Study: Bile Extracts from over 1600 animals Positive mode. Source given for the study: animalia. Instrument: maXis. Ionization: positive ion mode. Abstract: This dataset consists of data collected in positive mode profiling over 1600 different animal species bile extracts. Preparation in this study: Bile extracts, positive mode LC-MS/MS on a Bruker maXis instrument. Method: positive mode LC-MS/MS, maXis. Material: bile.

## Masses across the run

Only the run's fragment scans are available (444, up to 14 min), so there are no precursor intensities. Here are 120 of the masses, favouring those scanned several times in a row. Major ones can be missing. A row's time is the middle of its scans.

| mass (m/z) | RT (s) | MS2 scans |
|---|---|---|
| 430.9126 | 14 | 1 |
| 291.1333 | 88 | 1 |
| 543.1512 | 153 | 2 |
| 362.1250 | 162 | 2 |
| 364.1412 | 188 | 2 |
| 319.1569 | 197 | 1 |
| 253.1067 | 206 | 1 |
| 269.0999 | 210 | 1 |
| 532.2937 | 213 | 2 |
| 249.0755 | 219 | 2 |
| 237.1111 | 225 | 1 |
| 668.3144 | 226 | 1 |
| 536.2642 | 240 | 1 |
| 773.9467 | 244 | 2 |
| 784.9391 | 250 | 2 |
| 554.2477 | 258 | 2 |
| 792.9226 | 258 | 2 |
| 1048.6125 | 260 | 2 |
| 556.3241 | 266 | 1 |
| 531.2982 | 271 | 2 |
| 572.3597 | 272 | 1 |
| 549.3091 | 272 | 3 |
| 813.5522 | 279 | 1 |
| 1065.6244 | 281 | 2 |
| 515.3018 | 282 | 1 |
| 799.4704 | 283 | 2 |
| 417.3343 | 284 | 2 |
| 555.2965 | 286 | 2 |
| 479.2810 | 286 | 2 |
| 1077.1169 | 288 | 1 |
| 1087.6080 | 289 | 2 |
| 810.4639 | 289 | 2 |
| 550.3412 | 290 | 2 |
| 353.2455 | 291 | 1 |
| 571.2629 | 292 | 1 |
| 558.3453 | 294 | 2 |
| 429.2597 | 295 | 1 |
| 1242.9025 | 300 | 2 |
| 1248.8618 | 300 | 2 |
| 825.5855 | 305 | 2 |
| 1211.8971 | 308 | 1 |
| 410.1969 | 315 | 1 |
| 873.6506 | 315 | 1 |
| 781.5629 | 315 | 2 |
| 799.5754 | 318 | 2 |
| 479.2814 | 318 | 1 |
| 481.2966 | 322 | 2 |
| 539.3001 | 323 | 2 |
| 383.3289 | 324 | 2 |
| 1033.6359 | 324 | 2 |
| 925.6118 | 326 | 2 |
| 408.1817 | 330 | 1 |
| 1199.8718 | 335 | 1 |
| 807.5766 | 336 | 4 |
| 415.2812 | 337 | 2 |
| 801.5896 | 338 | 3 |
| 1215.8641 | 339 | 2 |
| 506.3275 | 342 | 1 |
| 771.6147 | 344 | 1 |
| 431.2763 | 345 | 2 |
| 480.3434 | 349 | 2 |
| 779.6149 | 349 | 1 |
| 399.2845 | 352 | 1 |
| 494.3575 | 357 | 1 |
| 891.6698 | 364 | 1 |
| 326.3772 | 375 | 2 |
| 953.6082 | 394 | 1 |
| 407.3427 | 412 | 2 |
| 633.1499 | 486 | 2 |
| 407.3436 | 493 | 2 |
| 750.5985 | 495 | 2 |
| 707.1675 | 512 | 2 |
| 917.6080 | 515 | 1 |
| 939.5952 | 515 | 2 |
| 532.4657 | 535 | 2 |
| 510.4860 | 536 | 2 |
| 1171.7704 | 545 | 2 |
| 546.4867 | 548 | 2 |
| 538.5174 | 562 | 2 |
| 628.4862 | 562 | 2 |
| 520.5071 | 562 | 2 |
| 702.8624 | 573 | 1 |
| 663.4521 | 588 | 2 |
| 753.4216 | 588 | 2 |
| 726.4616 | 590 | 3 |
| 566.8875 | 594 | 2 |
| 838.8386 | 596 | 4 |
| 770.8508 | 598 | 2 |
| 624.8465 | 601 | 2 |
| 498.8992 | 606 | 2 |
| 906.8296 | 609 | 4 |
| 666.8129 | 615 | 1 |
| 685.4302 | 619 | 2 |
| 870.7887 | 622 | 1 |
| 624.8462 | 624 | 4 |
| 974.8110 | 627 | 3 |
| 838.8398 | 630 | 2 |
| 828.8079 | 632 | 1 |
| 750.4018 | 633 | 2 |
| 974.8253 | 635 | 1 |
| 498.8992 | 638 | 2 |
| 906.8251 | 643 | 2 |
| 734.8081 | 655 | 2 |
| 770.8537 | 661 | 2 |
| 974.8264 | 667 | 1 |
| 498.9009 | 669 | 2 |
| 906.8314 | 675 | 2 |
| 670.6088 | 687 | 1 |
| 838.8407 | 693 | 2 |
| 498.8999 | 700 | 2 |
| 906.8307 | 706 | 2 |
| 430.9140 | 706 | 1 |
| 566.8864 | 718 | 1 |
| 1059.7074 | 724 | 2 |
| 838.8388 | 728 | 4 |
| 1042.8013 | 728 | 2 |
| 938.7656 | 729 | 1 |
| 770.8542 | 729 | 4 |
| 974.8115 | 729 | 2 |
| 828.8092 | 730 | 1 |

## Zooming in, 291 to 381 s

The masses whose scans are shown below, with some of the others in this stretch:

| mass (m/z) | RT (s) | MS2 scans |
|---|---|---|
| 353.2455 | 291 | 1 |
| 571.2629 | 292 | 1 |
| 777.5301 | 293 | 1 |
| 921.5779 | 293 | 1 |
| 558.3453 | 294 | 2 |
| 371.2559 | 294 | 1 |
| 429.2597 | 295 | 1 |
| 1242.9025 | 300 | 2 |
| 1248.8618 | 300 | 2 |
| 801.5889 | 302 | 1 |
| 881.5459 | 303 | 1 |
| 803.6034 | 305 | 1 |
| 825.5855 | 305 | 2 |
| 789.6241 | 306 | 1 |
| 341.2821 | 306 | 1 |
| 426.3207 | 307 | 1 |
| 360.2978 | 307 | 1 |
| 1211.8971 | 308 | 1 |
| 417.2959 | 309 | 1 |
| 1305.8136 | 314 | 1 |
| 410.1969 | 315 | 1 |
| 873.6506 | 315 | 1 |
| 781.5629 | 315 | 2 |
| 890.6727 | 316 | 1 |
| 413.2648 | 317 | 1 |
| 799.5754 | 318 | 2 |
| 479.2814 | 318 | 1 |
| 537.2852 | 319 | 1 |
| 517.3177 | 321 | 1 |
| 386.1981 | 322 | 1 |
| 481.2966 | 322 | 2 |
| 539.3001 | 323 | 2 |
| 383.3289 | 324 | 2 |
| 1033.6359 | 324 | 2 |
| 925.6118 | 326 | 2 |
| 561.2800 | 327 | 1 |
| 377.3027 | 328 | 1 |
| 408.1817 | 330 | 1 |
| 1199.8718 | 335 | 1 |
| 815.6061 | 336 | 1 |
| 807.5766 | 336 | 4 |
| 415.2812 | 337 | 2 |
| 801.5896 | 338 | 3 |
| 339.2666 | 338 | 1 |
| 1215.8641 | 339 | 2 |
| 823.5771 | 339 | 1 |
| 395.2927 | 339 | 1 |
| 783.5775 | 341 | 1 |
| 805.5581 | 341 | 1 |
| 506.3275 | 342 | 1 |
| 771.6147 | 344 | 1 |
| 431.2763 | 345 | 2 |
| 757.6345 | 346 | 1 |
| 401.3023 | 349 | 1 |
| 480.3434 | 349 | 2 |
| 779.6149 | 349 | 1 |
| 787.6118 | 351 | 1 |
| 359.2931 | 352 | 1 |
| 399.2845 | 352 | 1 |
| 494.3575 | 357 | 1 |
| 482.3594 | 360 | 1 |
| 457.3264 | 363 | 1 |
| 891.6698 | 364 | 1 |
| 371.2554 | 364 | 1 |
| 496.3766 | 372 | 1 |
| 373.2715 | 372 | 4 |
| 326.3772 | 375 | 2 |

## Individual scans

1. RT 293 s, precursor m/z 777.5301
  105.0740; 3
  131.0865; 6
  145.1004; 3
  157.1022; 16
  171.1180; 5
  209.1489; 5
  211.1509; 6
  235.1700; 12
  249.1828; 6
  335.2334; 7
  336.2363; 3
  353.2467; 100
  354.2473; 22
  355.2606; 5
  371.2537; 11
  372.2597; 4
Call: Ion formula probably C48H73O8+. A better scan would help confirm this. Estimated probability 0.77.

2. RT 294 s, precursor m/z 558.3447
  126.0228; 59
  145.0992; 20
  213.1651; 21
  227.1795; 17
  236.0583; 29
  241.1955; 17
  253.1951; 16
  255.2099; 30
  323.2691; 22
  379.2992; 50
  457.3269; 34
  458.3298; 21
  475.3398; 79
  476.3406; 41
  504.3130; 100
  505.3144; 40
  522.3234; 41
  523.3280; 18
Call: Losses from the precursor: 2 H2O to 522.3234, 3 H2O to 504.3130. [M+H]+ of C29H51NO7S; a weak lead is CC(CCCC(C)C1CCC2C3C(O)CC4CC(O)CCC4(C)C3CC(O)C12C)C(=O)NCCS(=O)(=O)O or something close to it. Estimated probability 0.50. Likely class: Steroids and steroid derivatives.
Ranked candidates for C29H51NO7S [M+H]+: CC(CCCC(C)C1CCC2C3C(O)CC4CC(O)CCC4(C)C3CC(O)C12C)C(=O)NCCS(=O)(=O)O 0.39; other 0.61

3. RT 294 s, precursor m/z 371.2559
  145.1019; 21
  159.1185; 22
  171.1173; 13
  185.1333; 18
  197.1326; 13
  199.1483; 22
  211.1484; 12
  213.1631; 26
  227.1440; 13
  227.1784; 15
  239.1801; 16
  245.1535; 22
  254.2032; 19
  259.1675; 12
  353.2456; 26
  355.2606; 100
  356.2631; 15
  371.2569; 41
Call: Losses from the precursor: H2O to 353.2456. Composition C24H35O3+; not identified further. Estimated probability 1.00. Likely class: Steroids and steroid derivatives.
Ranked candidates for C24H38O5 [M+H-2H2O]+: CC(CCC(=O)O)C1CCC2C3C(=CC(O)C12C)C1(C)CCC(O)CC1CC3O 0.13; other 0.87

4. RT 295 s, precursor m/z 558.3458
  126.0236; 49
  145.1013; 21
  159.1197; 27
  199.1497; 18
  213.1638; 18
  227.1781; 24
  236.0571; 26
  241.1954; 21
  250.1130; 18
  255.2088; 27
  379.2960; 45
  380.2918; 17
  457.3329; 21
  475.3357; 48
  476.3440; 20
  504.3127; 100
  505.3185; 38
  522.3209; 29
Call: Losses from the precursor: 3 H2O to 504.3127. [M+H]+ of C29H51NO7S; a weak lead is CC(CCCC(C)C1CCC2C3C(O)CC4CC(O)CCC4(C)C3CC(O)C12C)C(=O)NCCS(=O)(=O)O or something close to it. Estimated probability 0.50. Likely class: Steroids and steroid derivatives.
Ranked candidates for C29H51NO7S [M+H]+: CC(CCCC(C)C1CCC2C3C(O)CC4CC(O)CCC4(C)C3CC(O)C12C)C(=O)NCCS(=O)(=O)O 0.39; other 0.61

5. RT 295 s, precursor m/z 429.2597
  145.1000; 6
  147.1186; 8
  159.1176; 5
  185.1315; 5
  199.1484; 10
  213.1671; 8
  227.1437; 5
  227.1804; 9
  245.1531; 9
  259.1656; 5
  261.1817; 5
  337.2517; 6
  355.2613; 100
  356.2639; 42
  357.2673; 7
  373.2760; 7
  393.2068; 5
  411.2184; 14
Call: Losses from the precursor: C2H2O3 to 355.2613. Likely formula C24H38O5 ([M+Na]+, ion C24H38NaO5+). This ion alone may not settle the call. Estimated probability 0.70.

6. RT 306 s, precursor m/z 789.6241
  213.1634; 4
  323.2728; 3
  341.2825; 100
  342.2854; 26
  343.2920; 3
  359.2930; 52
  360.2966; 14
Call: Ion formula probably C48H85O8+. Estimated probability 0.88. Likely class: Steroids and steroid derivatives.
Ranked candidates for C24H42O4 [2M+H]+: 5beta-Cholane-3alpha,7alpha,12alpha,24-tetrol, CC(CCCO)C1CCC2C3C(O)CC4CC(O)CCC4(C)C3CC(O)C12C 0.19; CC(O)CC(C)C1CCC2C3C(O)CC4CC(O)CCC4(C)C3CC(O)C12C 0.03; other 0.78

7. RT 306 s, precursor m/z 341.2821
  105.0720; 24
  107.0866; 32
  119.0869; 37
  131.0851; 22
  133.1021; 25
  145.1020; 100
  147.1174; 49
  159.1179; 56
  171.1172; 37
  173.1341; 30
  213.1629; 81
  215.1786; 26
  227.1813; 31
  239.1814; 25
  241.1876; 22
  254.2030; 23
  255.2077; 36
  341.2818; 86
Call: Composition C24H37O+; not identified further. Estimated probability 1.00. Likely class: Steroids and steroid derivatives.

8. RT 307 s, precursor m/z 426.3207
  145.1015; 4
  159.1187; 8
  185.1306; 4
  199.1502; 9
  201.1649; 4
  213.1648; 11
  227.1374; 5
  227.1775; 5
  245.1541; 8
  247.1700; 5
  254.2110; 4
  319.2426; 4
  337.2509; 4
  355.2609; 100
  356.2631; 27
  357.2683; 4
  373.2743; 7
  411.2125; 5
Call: Composition C24H44NO5+; not identified further. Estimated probability 1.00. Likely class: Steroids and steroid derivatives.

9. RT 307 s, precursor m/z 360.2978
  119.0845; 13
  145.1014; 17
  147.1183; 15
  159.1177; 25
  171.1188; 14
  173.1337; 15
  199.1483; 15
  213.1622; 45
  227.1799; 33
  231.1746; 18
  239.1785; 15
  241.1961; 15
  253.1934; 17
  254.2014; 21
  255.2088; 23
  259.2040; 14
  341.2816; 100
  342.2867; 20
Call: Formula candidates: C22H38N3O+, score 0.27. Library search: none.

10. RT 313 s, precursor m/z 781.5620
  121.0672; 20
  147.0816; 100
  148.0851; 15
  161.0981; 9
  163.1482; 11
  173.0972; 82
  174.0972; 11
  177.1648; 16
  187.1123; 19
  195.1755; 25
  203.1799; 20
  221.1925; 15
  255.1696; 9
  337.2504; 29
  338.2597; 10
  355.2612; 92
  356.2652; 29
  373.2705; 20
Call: Ion formula probably C48H77O8+. Estimated probability 0.56.

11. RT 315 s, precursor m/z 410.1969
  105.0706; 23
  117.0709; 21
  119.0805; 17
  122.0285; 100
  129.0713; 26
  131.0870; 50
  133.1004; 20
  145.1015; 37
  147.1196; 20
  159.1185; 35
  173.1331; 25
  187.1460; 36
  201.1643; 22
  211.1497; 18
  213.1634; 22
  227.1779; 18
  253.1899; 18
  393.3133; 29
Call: Fragments with one fitting formula: 119.0805 C4H11N2O2+. No formula scored well. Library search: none.

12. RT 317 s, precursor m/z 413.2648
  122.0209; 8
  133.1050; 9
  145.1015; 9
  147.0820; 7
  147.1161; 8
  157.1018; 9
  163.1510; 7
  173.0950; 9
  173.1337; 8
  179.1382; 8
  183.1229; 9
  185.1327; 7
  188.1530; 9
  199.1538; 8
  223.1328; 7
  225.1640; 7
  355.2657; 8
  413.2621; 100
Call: Ion formula probably C24H38NaO4+. A better scan would help confirm this.

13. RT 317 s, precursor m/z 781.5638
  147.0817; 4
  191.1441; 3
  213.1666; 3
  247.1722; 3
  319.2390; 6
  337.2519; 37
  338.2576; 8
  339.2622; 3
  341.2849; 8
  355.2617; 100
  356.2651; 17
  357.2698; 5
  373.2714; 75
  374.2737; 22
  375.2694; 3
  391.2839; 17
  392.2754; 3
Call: Composition C48H77O8+; not identified further. Estimated probability 1.00. Likely class: Steroids and steroid derivatives.

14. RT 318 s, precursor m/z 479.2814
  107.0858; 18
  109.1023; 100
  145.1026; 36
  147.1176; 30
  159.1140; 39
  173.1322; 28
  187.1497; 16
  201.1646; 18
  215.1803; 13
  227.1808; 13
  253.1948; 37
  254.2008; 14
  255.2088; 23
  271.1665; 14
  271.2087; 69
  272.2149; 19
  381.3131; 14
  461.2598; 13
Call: Ion formula probably C27H43O5S+. A better scan would help confirm this. Estimated probability 0.88.

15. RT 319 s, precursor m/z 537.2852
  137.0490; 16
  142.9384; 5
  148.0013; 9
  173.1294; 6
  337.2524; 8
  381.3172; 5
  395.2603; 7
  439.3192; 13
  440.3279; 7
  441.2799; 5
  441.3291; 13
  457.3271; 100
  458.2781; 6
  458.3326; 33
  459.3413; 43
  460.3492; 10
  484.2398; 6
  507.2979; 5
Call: Composition C27H46NaO7S+; not identified further.

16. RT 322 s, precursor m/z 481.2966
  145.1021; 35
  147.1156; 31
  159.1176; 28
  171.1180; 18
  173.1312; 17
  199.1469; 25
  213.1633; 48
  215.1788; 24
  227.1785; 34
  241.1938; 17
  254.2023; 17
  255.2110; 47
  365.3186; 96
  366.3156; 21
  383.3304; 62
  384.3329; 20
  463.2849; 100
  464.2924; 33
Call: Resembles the [M+H-2H2O]+ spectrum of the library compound (CC(CCCC(C)(O)COS(=O)(=O)O)C1CCC2C3C(O)CC4CC(O)CCC4(C)C3CC(O)C12C, m/z 497.2931); the precursor differs by -O. 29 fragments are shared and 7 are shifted. That gives C27H45O5S+. The formula is firmer than the structure.

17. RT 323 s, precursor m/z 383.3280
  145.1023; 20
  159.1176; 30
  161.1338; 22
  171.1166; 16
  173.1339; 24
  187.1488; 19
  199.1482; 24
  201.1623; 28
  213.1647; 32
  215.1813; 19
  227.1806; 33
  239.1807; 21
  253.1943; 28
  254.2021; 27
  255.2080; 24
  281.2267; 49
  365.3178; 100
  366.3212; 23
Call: Composition C27H43O+; not identified further. Estimated probability 1.00. Likely class: Steroids and steroid derivatives.

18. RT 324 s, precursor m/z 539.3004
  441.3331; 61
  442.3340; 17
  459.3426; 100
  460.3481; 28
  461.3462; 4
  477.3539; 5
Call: Likely formula C27H48O7S ([M+Na]+, ion C27H48NaO7S+). Estimated probability 0.87. Likely class: Steroids and steroid derivatives.

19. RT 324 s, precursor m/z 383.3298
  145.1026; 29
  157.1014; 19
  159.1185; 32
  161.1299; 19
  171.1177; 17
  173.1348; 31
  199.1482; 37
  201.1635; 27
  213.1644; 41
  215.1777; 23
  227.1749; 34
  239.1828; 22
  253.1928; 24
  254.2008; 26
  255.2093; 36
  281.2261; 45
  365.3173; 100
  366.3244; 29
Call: Composition C27H43O+; not identified further. Estimated probability 1.00. Likely class: Steroids and steroid derivatives.

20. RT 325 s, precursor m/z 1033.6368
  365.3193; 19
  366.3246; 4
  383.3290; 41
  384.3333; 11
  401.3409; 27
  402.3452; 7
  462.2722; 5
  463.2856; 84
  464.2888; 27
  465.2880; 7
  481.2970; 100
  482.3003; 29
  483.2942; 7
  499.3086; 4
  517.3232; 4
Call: Ion formula probably C54H97O14S2+. Estimated probability 0.83. Likely class: Steroids and steroid derivatives.

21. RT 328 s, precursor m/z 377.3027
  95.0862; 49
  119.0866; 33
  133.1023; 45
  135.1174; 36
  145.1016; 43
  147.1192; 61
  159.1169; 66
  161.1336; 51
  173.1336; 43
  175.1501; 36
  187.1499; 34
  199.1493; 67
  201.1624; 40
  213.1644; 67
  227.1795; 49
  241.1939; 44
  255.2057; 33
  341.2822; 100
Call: Composition C24H41O3+; not identified further. Estimated probability 0.99. Likely class: Steroids and steroid derivatives.

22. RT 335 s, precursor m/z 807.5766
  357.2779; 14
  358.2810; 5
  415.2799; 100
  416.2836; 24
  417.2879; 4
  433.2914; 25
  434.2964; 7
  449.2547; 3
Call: Composition C48H80NaO8+; not identified further. Estimated probability 0.97. Likely class: Steroids and steroid derivatives.

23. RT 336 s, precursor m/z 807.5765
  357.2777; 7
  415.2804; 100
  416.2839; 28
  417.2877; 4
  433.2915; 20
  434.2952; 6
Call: Composition C48H80NaO8+; not identified further. Estimated probability 0.97. Likely class: Steroids and steroid derivatives.

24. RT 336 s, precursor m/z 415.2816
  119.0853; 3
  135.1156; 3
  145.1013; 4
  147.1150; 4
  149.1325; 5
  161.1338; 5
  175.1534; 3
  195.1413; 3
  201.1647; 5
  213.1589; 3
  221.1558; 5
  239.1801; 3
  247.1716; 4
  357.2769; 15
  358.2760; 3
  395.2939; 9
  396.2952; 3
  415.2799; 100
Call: [M+Na]+ of C24H40O4; a weak lead is ChenoDeoxyCholic acid, CC(CCC(=O)O)C1CCC2C3C(O)CC4CC(O)CCC4(C)C3CCC12C or something close to it. Estimated probability 0.68. Likely class: Steroids and steroid derivatives.

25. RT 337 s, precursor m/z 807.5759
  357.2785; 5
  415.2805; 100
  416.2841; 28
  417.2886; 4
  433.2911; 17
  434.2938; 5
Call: Comes out with scan 24, and together they fit one molecule, C24H40O4, as [M+Na]+ there and [2M+Na]+ here. The ion is then C48H80NaO8+.

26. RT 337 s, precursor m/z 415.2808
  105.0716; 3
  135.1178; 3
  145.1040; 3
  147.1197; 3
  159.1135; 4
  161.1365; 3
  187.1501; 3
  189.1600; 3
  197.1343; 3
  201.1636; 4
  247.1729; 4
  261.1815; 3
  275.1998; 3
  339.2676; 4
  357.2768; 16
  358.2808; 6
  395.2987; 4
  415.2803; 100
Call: Composition C24H40NaO4+; not identified further. Estimated probability 1.00. Likely class: Steroids and steroid derivatives.

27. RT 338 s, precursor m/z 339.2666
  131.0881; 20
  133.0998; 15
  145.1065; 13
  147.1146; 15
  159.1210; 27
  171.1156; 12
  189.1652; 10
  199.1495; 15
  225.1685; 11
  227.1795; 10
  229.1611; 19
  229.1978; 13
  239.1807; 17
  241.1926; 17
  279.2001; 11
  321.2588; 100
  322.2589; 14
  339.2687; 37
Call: Losses from the precursor: H2O to 321.2588. Ion formula probably C24H35O+. Estimated probability 0.54.

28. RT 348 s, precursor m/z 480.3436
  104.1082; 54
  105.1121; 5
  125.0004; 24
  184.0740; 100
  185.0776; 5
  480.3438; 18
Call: Likely formula C24H50NO6P ([M+H]+, ion C24H51NO6P+). Estimated probability 0.99. Likely class: Glycerophospholipids.

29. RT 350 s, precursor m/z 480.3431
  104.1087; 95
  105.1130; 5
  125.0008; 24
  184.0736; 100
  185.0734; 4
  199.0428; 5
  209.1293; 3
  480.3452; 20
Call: Likely formula C24H50NO6P ([M+H]+, ion C24H51NO6P+). Estimated probability 0.97. Likely class: Glycerophospholipids.

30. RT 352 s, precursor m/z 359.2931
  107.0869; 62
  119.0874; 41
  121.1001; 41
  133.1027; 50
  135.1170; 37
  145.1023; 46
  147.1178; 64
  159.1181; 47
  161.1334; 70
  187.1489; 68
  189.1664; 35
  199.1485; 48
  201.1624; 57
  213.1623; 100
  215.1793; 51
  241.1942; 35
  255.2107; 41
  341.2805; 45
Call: Composition C24H39O2+; not identified further. Estimated probability 0.99. Likely class: Steroids and steroid derivatives.
Ranked candidates for C24H38O2 [M+H]+: CC(CCC=O)C1CCC2C3CC=C4CC(O)CCC4(C)C3CCC12C 0.12; other 0.88

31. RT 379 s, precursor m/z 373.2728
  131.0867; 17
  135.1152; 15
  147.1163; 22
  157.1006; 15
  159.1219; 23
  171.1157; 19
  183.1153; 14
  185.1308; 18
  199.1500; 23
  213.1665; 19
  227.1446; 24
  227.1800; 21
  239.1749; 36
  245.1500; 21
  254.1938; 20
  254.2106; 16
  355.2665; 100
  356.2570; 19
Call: Composition C24H37O3+; not identified further. Estimated probability 0.99. Likely class: Steroids and steroid derivatives.

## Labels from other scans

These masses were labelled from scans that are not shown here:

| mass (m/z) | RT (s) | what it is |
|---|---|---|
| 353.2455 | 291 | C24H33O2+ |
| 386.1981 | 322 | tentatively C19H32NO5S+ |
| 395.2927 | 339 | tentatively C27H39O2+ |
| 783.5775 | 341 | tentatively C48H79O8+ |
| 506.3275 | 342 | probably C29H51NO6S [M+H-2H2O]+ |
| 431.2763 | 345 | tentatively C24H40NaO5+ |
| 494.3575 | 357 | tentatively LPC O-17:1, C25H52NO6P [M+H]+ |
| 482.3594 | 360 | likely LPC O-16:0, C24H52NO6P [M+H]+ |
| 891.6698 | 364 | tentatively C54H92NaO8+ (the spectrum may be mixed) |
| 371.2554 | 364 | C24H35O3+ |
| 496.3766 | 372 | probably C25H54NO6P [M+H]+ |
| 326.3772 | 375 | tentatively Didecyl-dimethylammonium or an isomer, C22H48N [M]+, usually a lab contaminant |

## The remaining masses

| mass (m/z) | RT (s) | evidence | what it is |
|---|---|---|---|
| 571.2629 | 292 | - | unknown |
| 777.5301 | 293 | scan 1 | tentatively C48H73O8+ |
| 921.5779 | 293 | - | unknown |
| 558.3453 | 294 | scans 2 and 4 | tentatively CC(CCCC(C)C1CCC2C3C(O)CC4CC(O)CCC4(C)C3CC(O)C12C)C(=O)NCCS(=O)(=O)O or an isomer, C29H51NO7S [M+H]+ |
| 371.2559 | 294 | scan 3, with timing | probably [M+H-2H2O]+ of the molecule that gives 429.2597 (C24H38O5) |
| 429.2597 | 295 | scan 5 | probably C24H38O5 [M+Na]+ |
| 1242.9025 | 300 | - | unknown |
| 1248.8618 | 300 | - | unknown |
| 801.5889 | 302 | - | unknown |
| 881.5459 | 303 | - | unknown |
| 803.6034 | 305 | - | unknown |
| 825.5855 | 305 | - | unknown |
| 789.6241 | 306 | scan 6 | tentatively C48H85O8+ |
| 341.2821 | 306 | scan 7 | C24H37O+ |
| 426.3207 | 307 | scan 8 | C24H44NO5+ |
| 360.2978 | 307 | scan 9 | unknown |
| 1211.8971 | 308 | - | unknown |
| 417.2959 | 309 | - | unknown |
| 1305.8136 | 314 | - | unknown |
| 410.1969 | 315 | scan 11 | unknown |
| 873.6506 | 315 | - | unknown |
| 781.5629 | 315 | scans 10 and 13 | tentatively C48H77O8+ |
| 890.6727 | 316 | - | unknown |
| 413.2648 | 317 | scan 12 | tentatively C24H38NaO4+ |
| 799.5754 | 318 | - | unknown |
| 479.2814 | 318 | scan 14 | tentatively C27H43O5S+ |
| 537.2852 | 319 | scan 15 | probably C27H46NaO7S+ |
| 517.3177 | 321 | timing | probably [M+H]+ of the molecule that gives 539.3001 (C27H48O7S) |
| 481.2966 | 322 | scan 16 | C27H45O5S+ |
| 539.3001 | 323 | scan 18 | probably C27H48O7S [M+Na]+ |
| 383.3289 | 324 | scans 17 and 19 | C27H43O+ |
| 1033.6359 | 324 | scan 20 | tentatively C54H97O14S2+ |
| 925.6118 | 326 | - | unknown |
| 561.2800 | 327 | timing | probably [M+2Na-H]+ of the molecule that gives 539.3001 (C27H48O7S) |
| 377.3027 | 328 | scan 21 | C24H41O3+ |
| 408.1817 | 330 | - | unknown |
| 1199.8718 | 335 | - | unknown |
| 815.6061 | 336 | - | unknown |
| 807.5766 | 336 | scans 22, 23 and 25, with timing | probably [2M+Na]+ of the molecule that gives 415.2812 (tentatively ChenoDeoxyCholic acid or an isomer) |
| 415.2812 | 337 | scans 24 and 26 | tentatively ChenoDeoxyCholic acid or an isomer, C24H40O4 [M+Na]+ |
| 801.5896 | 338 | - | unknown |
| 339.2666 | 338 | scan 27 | tentatively C24H35O+ |
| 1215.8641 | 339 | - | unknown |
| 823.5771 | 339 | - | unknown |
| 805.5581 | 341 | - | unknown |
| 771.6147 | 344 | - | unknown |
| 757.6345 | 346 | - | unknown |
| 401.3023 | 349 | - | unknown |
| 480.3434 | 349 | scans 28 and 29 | probably C24H50NO6P [M+H]+ |
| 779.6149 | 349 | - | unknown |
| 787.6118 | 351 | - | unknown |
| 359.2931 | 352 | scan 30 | C24H39O2+ |
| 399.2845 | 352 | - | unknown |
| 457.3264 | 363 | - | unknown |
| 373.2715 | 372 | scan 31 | C24H37O3+ |

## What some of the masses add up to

- At 295 s, 2 masses probably come from one molecule, C24H38O5: 429.2597 [M+Na]+ and 371.2559 [M+H-2H2O]+.
- At 323 s, 3 masses probably come from one molecule, C27H48O7S: 539.3001 [M+Na]+, 517.3177 [M+H]+ and 561.2800 [M+2Na-H]+.
- At 337 s, 2 masses probably come from one molecule, tentatively ChenoDeoxyCholic acid or an isomer (C24H40O4): 415.2812 [M+Na]+ and 807.5766 [2M+Na]+.